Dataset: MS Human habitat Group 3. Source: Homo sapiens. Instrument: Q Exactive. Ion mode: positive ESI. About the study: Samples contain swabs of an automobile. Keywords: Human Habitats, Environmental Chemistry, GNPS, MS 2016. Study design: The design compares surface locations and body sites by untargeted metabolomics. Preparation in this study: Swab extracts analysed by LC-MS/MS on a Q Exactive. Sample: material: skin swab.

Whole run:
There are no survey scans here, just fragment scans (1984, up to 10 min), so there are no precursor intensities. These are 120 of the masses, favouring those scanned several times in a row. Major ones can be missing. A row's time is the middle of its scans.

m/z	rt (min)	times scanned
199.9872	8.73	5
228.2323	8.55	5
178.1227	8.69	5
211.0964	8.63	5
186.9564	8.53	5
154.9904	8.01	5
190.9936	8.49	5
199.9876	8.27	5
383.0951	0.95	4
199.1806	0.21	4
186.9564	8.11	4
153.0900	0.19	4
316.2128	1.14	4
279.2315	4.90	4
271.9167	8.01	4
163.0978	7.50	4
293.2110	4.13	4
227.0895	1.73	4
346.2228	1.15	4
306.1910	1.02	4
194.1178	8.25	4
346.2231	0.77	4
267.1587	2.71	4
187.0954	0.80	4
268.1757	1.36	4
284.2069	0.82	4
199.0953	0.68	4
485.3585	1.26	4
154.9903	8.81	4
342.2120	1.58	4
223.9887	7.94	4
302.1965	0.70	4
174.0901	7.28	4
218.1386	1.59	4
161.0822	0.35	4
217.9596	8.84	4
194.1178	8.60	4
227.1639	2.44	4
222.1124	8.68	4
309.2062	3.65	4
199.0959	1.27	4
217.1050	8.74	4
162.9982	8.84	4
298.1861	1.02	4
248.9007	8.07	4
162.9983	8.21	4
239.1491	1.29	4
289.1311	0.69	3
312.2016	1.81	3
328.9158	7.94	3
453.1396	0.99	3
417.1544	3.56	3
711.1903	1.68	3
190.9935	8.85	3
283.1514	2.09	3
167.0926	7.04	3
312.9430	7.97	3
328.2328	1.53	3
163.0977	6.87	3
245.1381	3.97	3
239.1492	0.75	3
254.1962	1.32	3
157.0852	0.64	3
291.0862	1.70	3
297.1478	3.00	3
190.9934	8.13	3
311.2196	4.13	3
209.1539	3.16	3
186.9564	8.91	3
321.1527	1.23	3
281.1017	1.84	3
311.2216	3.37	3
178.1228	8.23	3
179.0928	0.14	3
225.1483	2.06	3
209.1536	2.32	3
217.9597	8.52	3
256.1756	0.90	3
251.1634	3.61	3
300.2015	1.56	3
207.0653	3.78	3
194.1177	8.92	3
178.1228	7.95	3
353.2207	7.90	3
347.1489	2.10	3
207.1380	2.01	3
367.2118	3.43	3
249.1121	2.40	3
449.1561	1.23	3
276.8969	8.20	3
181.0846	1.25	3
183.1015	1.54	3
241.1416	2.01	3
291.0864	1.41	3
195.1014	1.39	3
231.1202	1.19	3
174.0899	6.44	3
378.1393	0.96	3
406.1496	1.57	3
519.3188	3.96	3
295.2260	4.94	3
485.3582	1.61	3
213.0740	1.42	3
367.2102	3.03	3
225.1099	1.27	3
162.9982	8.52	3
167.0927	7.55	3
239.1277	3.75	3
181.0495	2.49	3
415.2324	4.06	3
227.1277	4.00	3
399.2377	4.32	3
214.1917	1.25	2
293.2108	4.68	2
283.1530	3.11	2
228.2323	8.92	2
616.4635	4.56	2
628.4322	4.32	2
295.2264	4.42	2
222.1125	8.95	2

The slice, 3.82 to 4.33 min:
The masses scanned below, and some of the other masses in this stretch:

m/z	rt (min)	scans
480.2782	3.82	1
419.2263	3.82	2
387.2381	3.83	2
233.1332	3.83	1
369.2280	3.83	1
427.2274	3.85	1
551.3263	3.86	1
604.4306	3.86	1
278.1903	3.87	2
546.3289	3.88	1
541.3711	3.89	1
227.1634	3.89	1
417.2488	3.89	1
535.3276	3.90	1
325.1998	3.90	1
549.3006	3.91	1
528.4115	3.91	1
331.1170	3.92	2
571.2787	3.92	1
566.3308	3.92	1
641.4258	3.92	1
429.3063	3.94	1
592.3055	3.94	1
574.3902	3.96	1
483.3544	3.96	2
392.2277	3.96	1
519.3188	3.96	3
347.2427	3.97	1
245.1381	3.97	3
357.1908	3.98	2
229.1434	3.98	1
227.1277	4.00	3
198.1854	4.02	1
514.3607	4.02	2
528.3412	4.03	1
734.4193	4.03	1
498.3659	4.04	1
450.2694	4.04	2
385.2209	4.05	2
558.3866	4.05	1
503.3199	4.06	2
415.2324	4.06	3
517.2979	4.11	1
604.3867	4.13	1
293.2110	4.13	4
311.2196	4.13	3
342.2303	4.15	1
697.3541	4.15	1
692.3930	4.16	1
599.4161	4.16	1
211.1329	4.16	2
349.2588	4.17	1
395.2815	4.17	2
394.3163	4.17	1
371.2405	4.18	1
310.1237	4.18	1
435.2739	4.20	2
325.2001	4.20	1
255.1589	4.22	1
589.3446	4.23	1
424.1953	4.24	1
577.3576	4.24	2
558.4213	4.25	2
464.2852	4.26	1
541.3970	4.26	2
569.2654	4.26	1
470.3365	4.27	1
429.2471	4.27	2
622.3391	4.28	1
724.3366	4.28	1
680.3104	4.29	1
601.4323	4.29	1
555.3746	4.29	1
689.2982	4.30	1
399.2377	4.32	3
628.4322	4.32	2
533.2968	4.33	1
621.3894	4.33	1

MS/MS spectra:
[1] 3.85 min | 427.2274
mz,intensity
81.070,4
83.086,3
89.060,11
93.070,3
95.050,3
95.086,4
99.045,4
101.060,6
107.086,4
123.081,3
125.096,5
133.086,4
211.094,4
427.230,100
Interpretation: Best ion formula, uncertain: C20H36NaO8+.
Annotated peaks:
- m/z 81.070 C6H9+
- m/z 83.086 C6H11+
- m/z 89.060 C4H9O2+
- m/z 93.070 C7H9+
- m/z 95.050 C6H7O+
- m/z 95.086 C7H11+
- m/z 99.045 C5H7O2+
- m/z 101.060 C5H9O2+
- m/z 107.086 C8H11+
- m/z 123.081 C8H11O+
- m/z 211.094 C9H16NaO4+
- m/z 427.230 C20H36NaO8+ precursor

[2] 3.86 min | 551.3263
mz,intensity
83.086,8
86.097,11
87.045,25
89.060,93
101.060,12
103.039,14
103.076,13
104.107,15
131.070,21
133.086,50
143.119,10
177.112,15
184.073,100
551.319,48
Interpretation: Low-mass fragments fit 104.107 C5H14NO+, 103.076 C5H11O2+, 103.039 C4H7O3+, 101.060 C5H9O2+, 89.060 C4H9O2+, 87.045 C4H7O2+, 86.097 C5H12N+, 83.086 C6H11+. Formula: undetermined. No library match.

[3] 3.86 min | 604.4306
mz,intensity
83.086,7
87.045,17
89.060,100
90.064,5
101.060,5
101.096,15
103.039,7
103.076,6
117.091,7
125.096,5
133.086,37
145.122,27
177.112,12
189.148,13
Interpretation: Low-mass fragments fit 117.091 C6H13O2+, 103.076 C5H11O2+, 103.039 C4H7O3+, 101.096 C6H13O+, 101.060 C5H9O2+, 89.060 C4H9O2+, 87.045 C4H7O2+, 83.086 C6H11+. Ranked ion formulas (unconfirmed): C32H63NO7P+ 0.13. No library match.

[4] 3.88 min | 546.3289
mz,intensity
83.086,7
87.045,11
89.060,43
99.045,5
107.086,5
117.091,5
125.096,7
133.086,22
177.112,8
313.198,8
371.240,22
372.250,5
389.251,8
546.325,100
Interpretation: Low-mass fragments fit 117.091 C6H13O2+, 107.086 C8H11+, 99.045 C5H7O2+, 89.060 C4H9O2+, 87.045 C4H7O2+, 83.086 C6H11+. Formula: undetermined. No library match.

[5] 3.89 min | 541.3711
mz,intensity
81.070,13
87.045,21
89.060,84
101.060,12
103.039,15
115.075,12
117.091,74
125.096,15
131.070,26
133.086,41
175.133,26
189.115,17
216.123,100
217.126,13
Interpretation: Low-mass fragments fit 131.070 C6H11O3+, 117.091 C6H13O2+, 103.039 C4H7O3+, 101.060 C5H9O2+, 89.060 C4H9O2+, 87.045 C4H7O2+, 81.070 C6H9+. Formula: undetermined. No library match.

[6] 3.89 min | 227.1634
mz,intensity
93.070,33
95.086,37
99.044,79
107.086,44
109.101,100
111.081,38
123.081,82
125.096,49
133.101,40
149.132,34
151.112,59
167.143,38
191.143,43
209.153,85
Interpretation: C13H23O3+; most likely C13H22O3 as [M+H]+. No structure assigned.
Annotated peaks:
- m/z 93.070 C7H9+
- m/z 95.086 C7H11+
- m/z 99.044 C5H7O2+
- m/z 107.086 C8H11+
- m/z 109.101 C8H13+
- m/z 111.081 C7H11O+
- m/z 123.081 C8H11O+
- m/z 149.132 C11H17+ loss of C2H6O3
- m/z 151.112 C10H15O+ loss of C3H8O2
- m/z 167.143 C11H19O+ loss of C2H4O2
- m/z 191.143 C13H19O+ loss of 2 H2O
- m/z 209.153 C13H21O2+ loss of H2O

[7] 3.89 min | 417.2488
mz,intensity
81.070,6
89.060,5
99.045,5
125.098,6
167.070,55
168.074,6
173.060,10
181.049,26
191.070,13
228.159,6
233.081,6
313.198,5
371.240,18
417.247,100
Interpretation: Best ion formula, uncertain: C21H37O8+. The call may need more than this one scan.
Annotated peaks:
- m/z 81.070 C6H9+
- m/z 89.060 C4H9O2+
- m/z 99.045 C5H7O2+
- m/z 167.070 C9H11O3+
- m/z 173.060 C11H9O2+
- m/z 181.049 C9H9O4+
- m/z 191.070 C11H11O3+
- m/z 417.247 C21H37O8+ precursor

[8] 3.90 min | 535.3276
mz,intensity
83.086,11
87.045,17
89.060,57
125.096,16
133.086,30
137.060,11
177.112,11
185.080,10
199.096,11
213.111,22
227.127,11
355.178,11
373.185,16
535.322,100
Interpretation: Ranked ion formulas (unconfirmed): C30H47O8+ 0.57. Assuming C30H47O8+: assigned ions: 373.185 C18H29O8+, 227.127 C12H19O4+, 213.111 C11H17O4+, 199.096 C10H15O4+, 185.080 C9H13O4+, 137.060 C8H9O2+, 87.045 C4H7O2+, 83.086 C6H11+. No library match.

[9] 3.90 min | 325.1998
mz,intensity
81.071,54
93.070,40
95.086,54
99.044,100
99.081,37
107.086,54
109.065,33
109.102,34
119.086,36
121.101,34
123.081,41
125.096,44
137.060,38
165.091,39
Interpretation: C18H29O5+; most likely C18H28O5 as [M+H]+. No structure assigned.
Annotated peaks:
- m/z 81.071 C6H9+
- m/z 93.070 C7H9+
- m/z 95.086 C7H11+
- m/z 99.044 C5H7O2+
- m/z 99.081 C6H11O+
- m/z 107.086 C8H11+
- m/z 109.065 C7H9O+
- m/z 109.102 C8H13+
- m/z 119.086 C9H11+
- m/z 121.101 C9H13+
- m/z 123.081 C8H11O+
- m/z 137.060 C8H9O2+
- m/z 165.091 C10H13O2+
Possible structures for C18H28O5 [M+H]+ (probability):
- Hymeglusin, CC(=CC(=O)O)C=C(C)CC(C)CCCCC1OC(=O)C1CO: 9%
- CC12CC3OCCCC3OC1CC1OC3CCCOC3CC1O2: 5%
- none of these: 86%

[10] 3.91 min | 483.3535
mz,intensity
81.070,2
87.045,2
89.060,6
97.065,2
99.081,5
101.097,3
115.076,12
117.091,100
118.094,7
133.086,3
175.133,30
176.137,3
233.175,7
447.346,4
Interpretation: [M+H]+ of C24H50O9; best candidate, uncertain: PPG (8), CC(O)COC(C)COC(C)COC(C)COC(C)COC(C)COC(C)COC(C)CO.
Annotated peaks:
- m/z 89.060 C4H9O2+
- m/z 99.081 C6H11O+
- m/z 115.076 C6H11O2+
- m/z 117.091 C6H13O2+
- m/z 175.133 C9H19O3+
- m/z 233.175 C12H25O4+
Possible structures for C24H50O9 [M+H]+ (probability):
- PPG (8), CC(O)COC(C)COC(C)COC(C)COC(C)COC(C)COC(C)COC(C)CO: 62%
- CC(O)COC(C)COC(C)COC(C)COCC(C)OCC(C)OCC(C)OCC(C)O: 6%
- OCCCOCCCOCCCOCCCOCCCOCCCOCCCOCCCO: 6%
- none of these: 26%

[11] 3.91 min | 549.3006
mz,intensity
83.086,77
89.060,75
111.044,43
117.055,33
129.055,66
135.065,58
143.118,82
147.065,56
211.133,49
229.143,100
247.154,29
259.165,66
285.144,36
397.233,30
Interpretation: Ranked ion formulas (unconfirmed): C25H45N2O11+ 0.59; C29H45N2O6S+ 0.33. The first would be C25H44N2O11 as [M+H]+. Assuming C25H45N2O11+: fragment formulas: 397.233 C20H33N2O6+, 285.144 C13H21N2O5+, 259.165 C12H23N2O4+, 247.154 C12H23O5+, 229.143 C12H21O4+, 211.133 C12H19O3+, 147.065 C6H11O4+, 143.118 C7H15N2O+, 135.065 C5H11O4+, 129.055 C6H9O3+, 117.055 C5H9O3+, 111.044 C6H7O2+, 89.060 C4H9O2+, 83.086 C6H11+. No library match.

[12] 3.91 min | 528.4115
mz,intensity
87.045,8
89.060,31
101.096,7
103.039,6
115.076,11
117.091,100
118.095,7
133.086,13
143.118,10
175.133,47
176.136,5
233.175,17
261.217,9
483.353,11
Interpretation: C26H58NO9+; most likely C26H54O9 as [M+NH4]+. No structure assigned. This scan alone may not settle the call.
Annotated peaks:
- m/z 87.045 C4H7O2+
- m/z 89.060 C4H9O2+
- m/z 101.096 C6H13O+
- m/z 103.039 C4H7O3+
- m/z 115.076 C6H11O2+
- m/z 117.091 C6H13O2+
- m/z 175.133 C9H19O3+
- m/z 233.175 C12H25O4+
- m/z 483.353 C24H51O9+ loss of C2H7N
Possible structures for C26H54O9 [M+NH4]+ (probability):
- CCOCC(C)OCC(C)OCC(C)OCC(C)OCC(C)OCC(C)OCC(C)OCC(C)O: 19%
- CCOC(C)COC(C)COC(C)COC(C)COC(C)COC(C)COC(C)COC(C)CO: 12%
- none of these: 69%

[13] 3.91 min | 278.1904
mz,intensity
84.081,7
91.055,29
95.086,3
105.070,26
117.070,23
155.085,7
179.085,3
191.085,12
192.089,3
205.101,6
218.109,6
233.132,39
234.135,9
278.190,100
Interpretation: C20H23N, [M+H]+: Amitriptyline or an isomer (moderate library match). c12ccccc1C(=CCCN(C)C)c1ccccc1CC2.
Annotated peaks:
- m/z 84.081 C5H10N+
- m/z 91.055 C7H7+
- m/z 105.070 C8H9+
- m/z 117.070 C9H9+
- m/z 155.085 C12H11+
- m/z 179.085 C14H11+ loss of C6H13N
- m/z 191.085 C15H11+ loss of C5H13N
- m/z 205.101 C16H13+ loss of C4H11N
- m/z 218.109 C17H14+•
- m/z 233.132 C18H17+ loss of C2H7N
- m/z 278.190 C20H24N+ precursor

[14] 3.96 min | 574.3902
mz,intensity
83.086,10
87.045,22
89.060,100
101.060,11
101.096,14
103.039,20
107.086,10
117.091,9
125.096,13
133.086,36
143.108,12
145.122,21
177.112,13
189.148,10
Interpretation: Low-mass fragments fit 117.091 C6H13O2+, 107.086 C8H11+, 103.039 C4H7O3+, 101.096 C6H13O+, 101.060 C5H9O2+, 89.060 C4H9O2+, 87.045 C4H7O2+, 83.086 C6H11+. Formula: undetermined. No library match.

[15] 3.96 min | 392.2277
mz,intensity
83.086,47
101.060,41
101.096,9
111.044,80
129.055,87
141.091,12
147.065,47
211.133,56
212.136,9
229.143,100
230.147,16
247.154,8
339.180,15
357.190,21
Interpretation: C18H34NO8+; most likely C18H30O8 as [M+NH4]+. No structure assigned.
Annotated peaks:
- m/z 83.086 C6H11+
- m/z 101.060 C5H9O2+
- m/z 101.096 C6H13O+
- m/z 111.044 C6H7O2+
- m/z 129.055 C6H9O3+
- m/z 141.091 C8H13O2+
- m/z 147.065 C6H11O4+
- m/z 211.133 C12H19O3+
- m/z 229.143 C12H21O4+
- m/z 247.154 C12H23O5+
- m/z 339.180 C18H27O6+ loss of 2 H2O + NH3
- m/z 357.190 C18H29O7+ loss of H2O + NH3
Possible structures for C18H30O8 [M+NH4]+ (probability):
- 6-[6-(5-carboxypentanoyloxy)hexoxy]-6-oxohexanoic acid, O=C(O)CCCCC(=O)OCCCCCCOC(=O)CCCCC(=O)O: 16%
- 6-[4-(5-carboxypentanoyloxy)hexoxy]-6-oxohexanoic acid, CCC(CCCOC(=O)CCCCC(=O)O)OC(=O)CCCCC(=O)O: 4%
- CC(CCCOC(=O)CCCCC(=O)O)COC(=O)CCCCC(=O)O: 4%
- 6-[5-(5-carboxypentanoyloxy)hexoxy]-6-oxohexanoic acid, CC(CCCCOC(=O)CCCCC(=O)O)OC(=O)CCCCC(=O)O: 4%
- CC(CCOC(=O)CCCCC(=O)O)CCOC(=O)CCCCC(=O)O: 3%
- none of these: 69%

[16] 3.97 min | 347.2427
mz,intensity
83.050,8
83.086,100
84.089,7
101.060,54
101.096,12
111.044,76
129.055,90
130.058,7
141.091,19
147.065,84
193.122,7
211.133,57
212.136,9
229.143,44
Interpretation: C18H35O6+; most likely C18H34O6 as [M+H]+. No structure assigned.
Annotated peaks:
- m/z 83.050 C5H7O+
- m/z 83.086 C6H11+
- m/z 101.060 C5H9O2+
- m/z 101.096 C6H13O+
- m/z 111.044 C6H7O2+
- m/z 129.055 C6H9O3+
- m/z 141.091 C8H13O2+
- m/z 147.065 C6H11O4+
- m/z 229.143 C12H21O4+
Possible structures for C18H34O6 [M+H]+ (probability):
- bis(6-hydroxyhexyl) hexanedioate, O=C(CCCCC(=O)OCCCCCCO)OCCCCCCO: 21%
- none of these: 79%

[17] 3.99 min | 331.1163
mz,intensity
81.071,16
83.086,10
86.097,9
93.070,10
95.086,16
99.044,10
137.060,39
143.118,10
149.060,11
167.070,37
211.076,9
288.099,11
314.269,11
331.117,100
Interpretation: Low-mass fragments fit 143.118 C7H15N2O+, 99.044 C5H7O2+, 95.086 C7H11+, 93.070 C7H9+, 86.097 C5H12N+, 83.086 C6H11+, 81.071 C6H9+. Formula: undetermined. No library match.

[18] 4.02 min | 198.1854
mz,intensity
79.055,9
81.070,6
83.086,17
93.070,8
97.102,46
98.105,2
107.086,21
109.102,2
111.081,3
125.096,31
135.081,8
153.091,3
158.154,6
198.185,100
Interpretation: Ion formula C12H24NO+; adduct and structure open.
Annotated peaks:
- m/z 79.055 C6H7+
- m/z 81.070 C6H9+
- m/z 83.086 C6H11+
- m/z 93.070 C7H9+
- m/z 97.102 C7H13+
- m/z 107.086 C8H11+
- m/z 109.102 C8H13+ loss of C4H11NO
- m/z 111.081 C7H11O+ loss of C5H13N
- m/z 158.154 C9H20NO+ loss of C3H4
- m/z 198.185 C12H24NO+ precursor

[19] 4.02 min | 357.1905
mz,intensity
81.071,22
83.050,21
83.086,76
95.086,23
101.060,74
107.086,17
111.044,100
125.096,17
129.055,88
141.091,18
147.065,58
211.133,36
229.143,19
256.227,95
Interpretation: Elutes with scan 15, and together they fit one molecule, C18H30O8, as [M+NH4]+ there and [M+H-H2O]+ here. So this ion is probably C18H29O7+.
Annotated peaks:
- m/z 81.071 C6H9+
- m/z 83.050 C5H7O+
- m/z 83.086 C6H11+
- m/z 95.086 C7H11+
- m/z 101.060 C5H9O2+
- m/z 107.086 C8H11+
- m/z 111.044 C6H7O2+
- m/z 129.055 C6H9O3+
- m/z 141.091 C8H13O2+
- m/z 147.065 C6H11O4+
- m/z 211.133 C12H19O3+
- m/z 229.143 C12H21O4+

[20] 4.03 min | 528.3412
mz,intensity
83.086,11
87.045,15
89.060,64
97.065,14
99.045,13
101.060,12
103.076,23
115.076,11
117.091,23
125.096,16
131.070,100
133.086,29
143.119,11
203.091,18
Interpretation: C24H50NO11+; most likely C24H46O11 as [M+NH4]+. No structure assigned.
Annotated peaks:
- m/z 83.086 C6H11+
- m/z 87.045 C4H7O2+
- m/z 89.060 C4H9O2+
- m/z 97.065 C6H9O+
- m/z 99.045 C5H7O2+
- m/z 101.060 C5H9O2+
- m/z 103.076 C5H11O2+
- m/z 115.076 C6H11O2+
- m/z 117.091 C6H13O2+
- m/z 131.070 C6H11O3+
- m/z 203.091 C9H15O5+

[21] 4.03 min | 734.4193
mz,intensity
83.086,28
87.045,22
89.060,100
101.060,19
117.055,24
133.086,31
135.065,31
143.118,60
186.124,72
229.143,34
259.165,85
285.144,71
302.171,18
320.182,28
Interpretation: Low-mass fragments fit 117.055 C5H9O3+, 101.060 C5H9O2+, 89.060 C4H9O2+, 87.045 C4H7O2+, 83.086 C6H11+. Formula: undetermined. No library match.

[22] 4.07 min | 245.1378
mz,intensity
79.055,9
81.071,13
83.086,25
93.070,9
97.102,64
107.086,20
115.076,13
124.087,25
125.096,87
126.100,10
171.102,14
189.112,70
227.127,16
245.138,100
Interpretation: Ion formula C12H21O5+; adduct and structure open.
Annotated peaks:
- m/z 79.055 C6H7+
- m/z 81.071 C6H9+
- m/z 83.086 C6H11+
- m/z 93.070 C7H9+
- m/z 97.102 C7H13+
- m/z 107.086 C8H11+
- m/z 115.076 C6H11O2+
- m/z 171.102 C9H15O3+ loss of C3H6O2
- m/z 189.112 C9H17O4+ loss of C3H4O
- m/z 227.127 C12H19O4+ loss of H2O
- m/z 245.138 C12H21O5+ precursor

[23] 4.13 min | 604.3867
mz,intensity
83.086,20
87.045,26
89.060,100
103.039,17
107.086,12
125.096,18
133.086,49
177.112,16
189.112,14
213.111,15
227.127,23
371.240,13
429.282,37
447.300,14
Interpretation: Low-mass fragments fit 107.086 C8H11+, 103.039 C4H7O3+, 89.060 C4H9O2+, 87.045 C4H7O2+, 83.086 C6H11+. Formula: undetermined. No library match.

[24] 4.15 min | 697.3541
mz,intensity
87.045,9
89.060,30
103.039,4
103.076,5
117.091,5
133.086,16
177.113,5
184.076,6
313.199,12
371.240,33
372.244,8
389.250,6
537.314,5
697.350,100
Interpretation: Low-mass fragments fit 117.091 C6H13O2+, 103.076 C5H11O2+, 103.039 C4H7O3+, 89.060 C4H9O2+, 87.045 C4H7O2+. Ranked ion formulas (unconfirmed): C34H53N2O13+ 0.09. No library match.

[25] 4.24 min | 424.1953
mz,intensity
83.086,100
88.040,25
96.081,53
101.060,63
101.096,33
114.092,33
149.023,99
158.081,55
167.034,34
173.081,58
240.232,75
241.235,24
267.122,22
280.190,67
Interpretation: Low-mass fragments fit 114.092 C6H12NO+, 101.096 C6H13O+, 101.060 C5H9O2+, 96.081 C6H10N+, 88.040 C3H6NO2+, 83.086 C6H11+. Ranked ion formulas (unconfirmed): C21H30NO8+ 0.33. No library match.

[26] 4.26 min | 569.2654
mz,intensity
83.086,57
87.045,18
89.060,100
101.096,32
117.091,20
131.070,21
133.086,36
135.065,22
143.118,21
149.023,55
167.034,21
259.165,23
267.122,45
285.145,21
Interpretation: Low-mass fragments fit 117.091 C6H13O2+, 101.096 C6H13O+, 89.060 C4H9O2+, 87.045 C4H7O2+, 83.086 C6H11+. Formula: undetermined. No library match.

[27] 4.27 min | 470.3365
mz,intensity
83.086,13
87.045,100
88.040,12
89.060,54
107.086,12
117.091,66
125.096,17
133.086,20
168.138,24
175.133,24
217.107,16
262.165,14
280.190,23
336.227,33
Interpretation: Low-mass fragments fit 117.091 C6H13O2+, 107.086 C8H11+, 89.060 C4H9O2+, 88.040 C3H6NO2+, 87.045 C4H7O2+, 83.086 C6H11+. Formula: undetermined. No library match.

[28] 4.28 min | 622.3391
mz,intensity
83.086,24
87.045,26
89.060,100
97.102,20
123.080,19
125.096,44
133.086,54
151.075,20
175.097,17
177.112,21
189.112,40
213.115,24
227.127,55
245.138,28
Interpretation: Low-mass fragments fit 97.102 C7H13+, 89.060 C4H9O2+, 87.045 C4H7O2+, 83.086 C6H11+. Ranked ion formulas (unconfirmed): C36H48NO8+ 0.11. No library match.

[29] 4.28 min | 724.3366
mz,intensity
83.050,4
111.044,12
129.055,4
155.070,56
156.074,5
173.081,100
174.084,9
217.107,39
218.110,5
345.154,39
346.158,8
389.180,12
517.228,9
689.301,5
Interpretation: C32H54NO17+; most likely C32H50O17 as [M+NH4]+. No structure assigned.
Annotated peaks:
- m/z 83.050 C5H7O+
- m/z 111.044 C6H7O2+
- m/z 155.070 C8H11O3+
- m/z 173.081 C8H13O4+
- m/z 217.107 C10H17O5+
- m/z 345.154 C16H25O8+
- m/z 389.180 C18H29O9+
- m/z 517.228 C24H37O12+
- m/z 689.301 C32H49O16+ loss of H2O + NH3

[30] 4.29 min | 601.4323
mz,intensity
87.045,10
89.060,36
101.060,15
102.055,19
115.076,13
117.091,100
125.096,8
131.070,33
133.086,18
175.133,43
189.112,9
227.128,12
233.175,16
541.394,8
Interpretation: Low-mass fragments fit 117.091 C6H13O2+, 115.076 C6H11O2+, 102.055 C4H8NO2+, 101.060 C5H9O2+, 89.060 C4H9O2+, 87.045 C4H7O2+. Formula: undetermined. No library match.

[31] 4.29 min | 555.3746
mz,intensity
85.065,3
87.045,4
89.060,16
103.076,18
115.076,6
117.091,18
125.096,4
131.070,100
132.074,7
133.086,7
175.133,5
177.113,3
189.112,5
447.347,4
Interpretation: Best ion formula, uncertain: C27H55O11+. This ion alone may not settle the call.
Annotated peaks:
- m/z 87.045 C4H7O2+
- m/z 89.060 C4H9O2+
- m/z 103.076 C5H11O2+
- m/z 115.076 C6H11O2+
- m/z 117.091 C6H13O2+
- m/z 131.070 C6H11O3+
- m/z 175.133 C9H19O3+
- m/z 189.112 C9H17O4+

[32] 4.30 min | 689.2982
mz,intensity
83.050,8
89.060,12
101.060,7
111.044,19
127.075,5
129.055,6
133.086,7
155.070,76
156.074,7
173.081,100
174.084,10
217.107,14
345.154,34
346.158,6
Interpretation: Comes out with scan 29, and together they fit one molecule, C32H50O17, as [M+NH4]+ there and [M+H-H2O]+ here. So this ion is probably C32H49O16+.
Annotated peaks:
- m/z 83.050 C5H7O+
- m/z 89.060 C4H9O2+
- m/z 101.060 C5H9O2+
- m/z 111.044 C6H7O2+
- m/z 127.075 C7H11O2+
- m/z 129.055 C6H9O3+
- m/z 155.070 C8H11O3+
- m/z 173.081 C8H13O4+
- m/z 217.107 C10H17O5+
- m/z 345.154 C16H25O8+

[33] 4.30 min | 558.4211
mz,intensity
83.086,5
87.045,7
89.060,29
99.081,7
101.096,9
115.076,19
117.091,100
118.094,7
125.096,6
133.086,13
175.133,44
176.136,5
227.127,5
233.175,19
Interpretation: Tentatively PPG (9), CC(O)COC(C)COC(C)COC(C)COC(C)COC(C)COC(C)COC(C)COC(C)CO or a related isomer (C27H56O10, [M+NH4]+).
Annotated peaks:
- m/z 83.086 C6H11+
- m/z 87.045 C4H7O2+
- m/z 89.060 C4H9O2+
- m/z 99.081 C6H11O+
- m/z 101.096 C6H13O+
- m/z 115.076 C6H11O2+
- m/z 117.091 C6H13O2+
- m/z 175.133 C9H19O3+
- m/z 227.127 C12H19O4+
- m/z 233.175 C12H25O4+
Possible structures for C27H56O10 [M+NH4]+ (probability):
- PPG (9), CC(O)COC(C)COC(C)COC(C)COC(C)COC(C)COC(C)COC(C)COC(C)CO: 35%
- none of these: 65%

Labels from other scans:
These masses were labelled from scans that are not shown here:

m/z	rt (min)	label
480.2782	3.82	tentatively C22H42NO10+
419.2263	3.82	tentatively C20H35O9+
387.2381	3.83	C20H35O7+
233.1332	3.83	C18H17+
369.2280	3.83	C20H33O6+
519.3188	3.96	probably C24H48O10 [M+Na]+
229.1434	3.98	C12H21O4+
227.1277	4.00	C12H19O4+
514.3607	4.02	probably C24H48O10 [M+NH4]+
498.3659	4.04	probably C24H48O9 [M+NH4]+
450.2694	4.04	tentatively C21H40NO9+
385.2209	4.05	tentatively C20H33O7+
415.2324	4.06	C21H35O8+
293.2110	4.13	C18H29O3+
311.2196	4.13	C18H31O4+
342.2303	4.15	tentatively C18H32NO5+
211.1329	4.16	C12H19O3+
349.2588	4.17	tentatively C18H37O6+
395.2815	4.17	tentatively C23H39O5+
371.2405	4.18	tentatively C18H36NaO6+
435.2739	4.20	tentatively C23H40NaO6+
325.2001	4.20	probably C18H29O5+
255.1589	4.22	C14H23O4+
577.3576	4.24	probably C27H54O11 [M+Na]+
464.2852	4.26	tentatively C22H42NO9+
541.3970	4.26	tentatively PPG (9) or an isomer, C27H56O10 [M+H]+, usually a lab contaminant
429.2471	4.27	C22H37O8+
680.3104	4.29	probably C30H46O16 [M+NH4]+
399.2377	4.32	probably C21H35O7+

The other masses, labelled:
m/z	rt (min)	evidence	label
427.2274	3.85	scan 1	tentatively C20H36NaO8+
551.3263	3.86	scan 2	no label
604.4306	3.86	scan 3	no label
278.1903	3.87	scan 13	tentatively Amitriptyline or an isomer, C20H23N [M+H]+
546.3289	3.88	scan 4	no label
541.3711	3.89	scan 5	no label
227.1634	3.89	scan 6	probably C13H22O3 [M+H]+
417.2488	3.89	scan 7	tentatively C21H37O8+
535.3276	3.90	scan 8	no label
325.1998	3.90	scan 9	probably C18H28O5 [M+H]+
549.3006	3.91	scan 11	no label
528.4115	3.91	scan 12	probably C26H54O9 [M+NH4]+
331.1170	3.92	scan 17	no label
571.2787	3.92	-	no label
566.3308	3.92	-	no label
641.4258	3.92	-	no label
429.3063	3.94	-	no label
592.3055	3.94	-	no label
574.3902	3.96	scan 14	no label
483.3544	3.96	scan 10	tentatively PPG (8), C24H50O9 [M+H]+, usually a lab contaminant
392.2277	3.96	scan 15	probably C18H30O8 [M+NH4]+
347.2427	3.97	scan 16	probably C18H34O6 [M+H]+
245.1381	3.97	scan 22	C12H21O5+
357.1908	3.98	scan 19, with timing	probably [M+H-H2O]+ of the molecule that gives 392.2277 (C18H30O8)
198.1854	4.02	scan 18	C12H24NO+
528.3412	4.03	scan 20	probably C24H46O11 [M+NH4]+
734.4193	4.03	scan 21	no label
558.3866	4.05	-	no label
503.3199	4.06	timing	probably [M+Na]+ of the molecule that gives 498.3659 (C24H48O9)
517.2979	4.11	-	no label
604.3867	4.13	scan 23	no label
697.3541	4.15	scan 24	no label
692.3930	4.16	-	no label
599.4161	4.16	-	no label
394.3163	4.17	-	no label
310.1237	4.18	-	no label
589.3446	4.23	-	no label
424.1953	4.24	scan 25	no label
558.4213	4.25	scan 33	tentatively PPG (9) or an isomer, C27H56O10 [M+NH4]+, usually a lab contaminant
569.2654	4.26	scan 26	no label
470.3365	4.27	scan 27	no label
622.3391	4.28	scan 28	no label
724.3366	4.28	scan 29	probably C32H50O17 [M+NH4]+
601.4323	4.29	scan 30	no label
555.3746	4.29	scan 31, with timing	probably [M+H]+ of the molecule that gives 577.3576 (C27H54O11)
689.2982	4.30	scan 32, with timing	probably [M+H-H2O]+ of the molecule that gives 724.3366 (C32H50O17)
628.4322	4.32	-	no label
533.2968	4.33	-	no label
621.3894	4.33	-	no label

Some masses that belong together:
- At 3.96 min, 2 masses probably come from one molecule, C18H30O8: 392.2277 [M+NH4]+ and 357.1908 [M+H-H2O]+.
- At 4.04 min, 2 masses probably come from one molecule, C24H48O9: 498.3659 [M+NH4]+ and 503.3199 [M+Na]+.
- At 4.24 min, 2 masses probably come from one molecule, C27H54O11: 577.3576 [M+Na]+ and 555.3746 [M+H]+.
- At 4.28 min, 2 masses probably come from one molecule, C32H50O17: 724.3366 [M+NH4]+ and 689.2982 [M+H-H2O]+.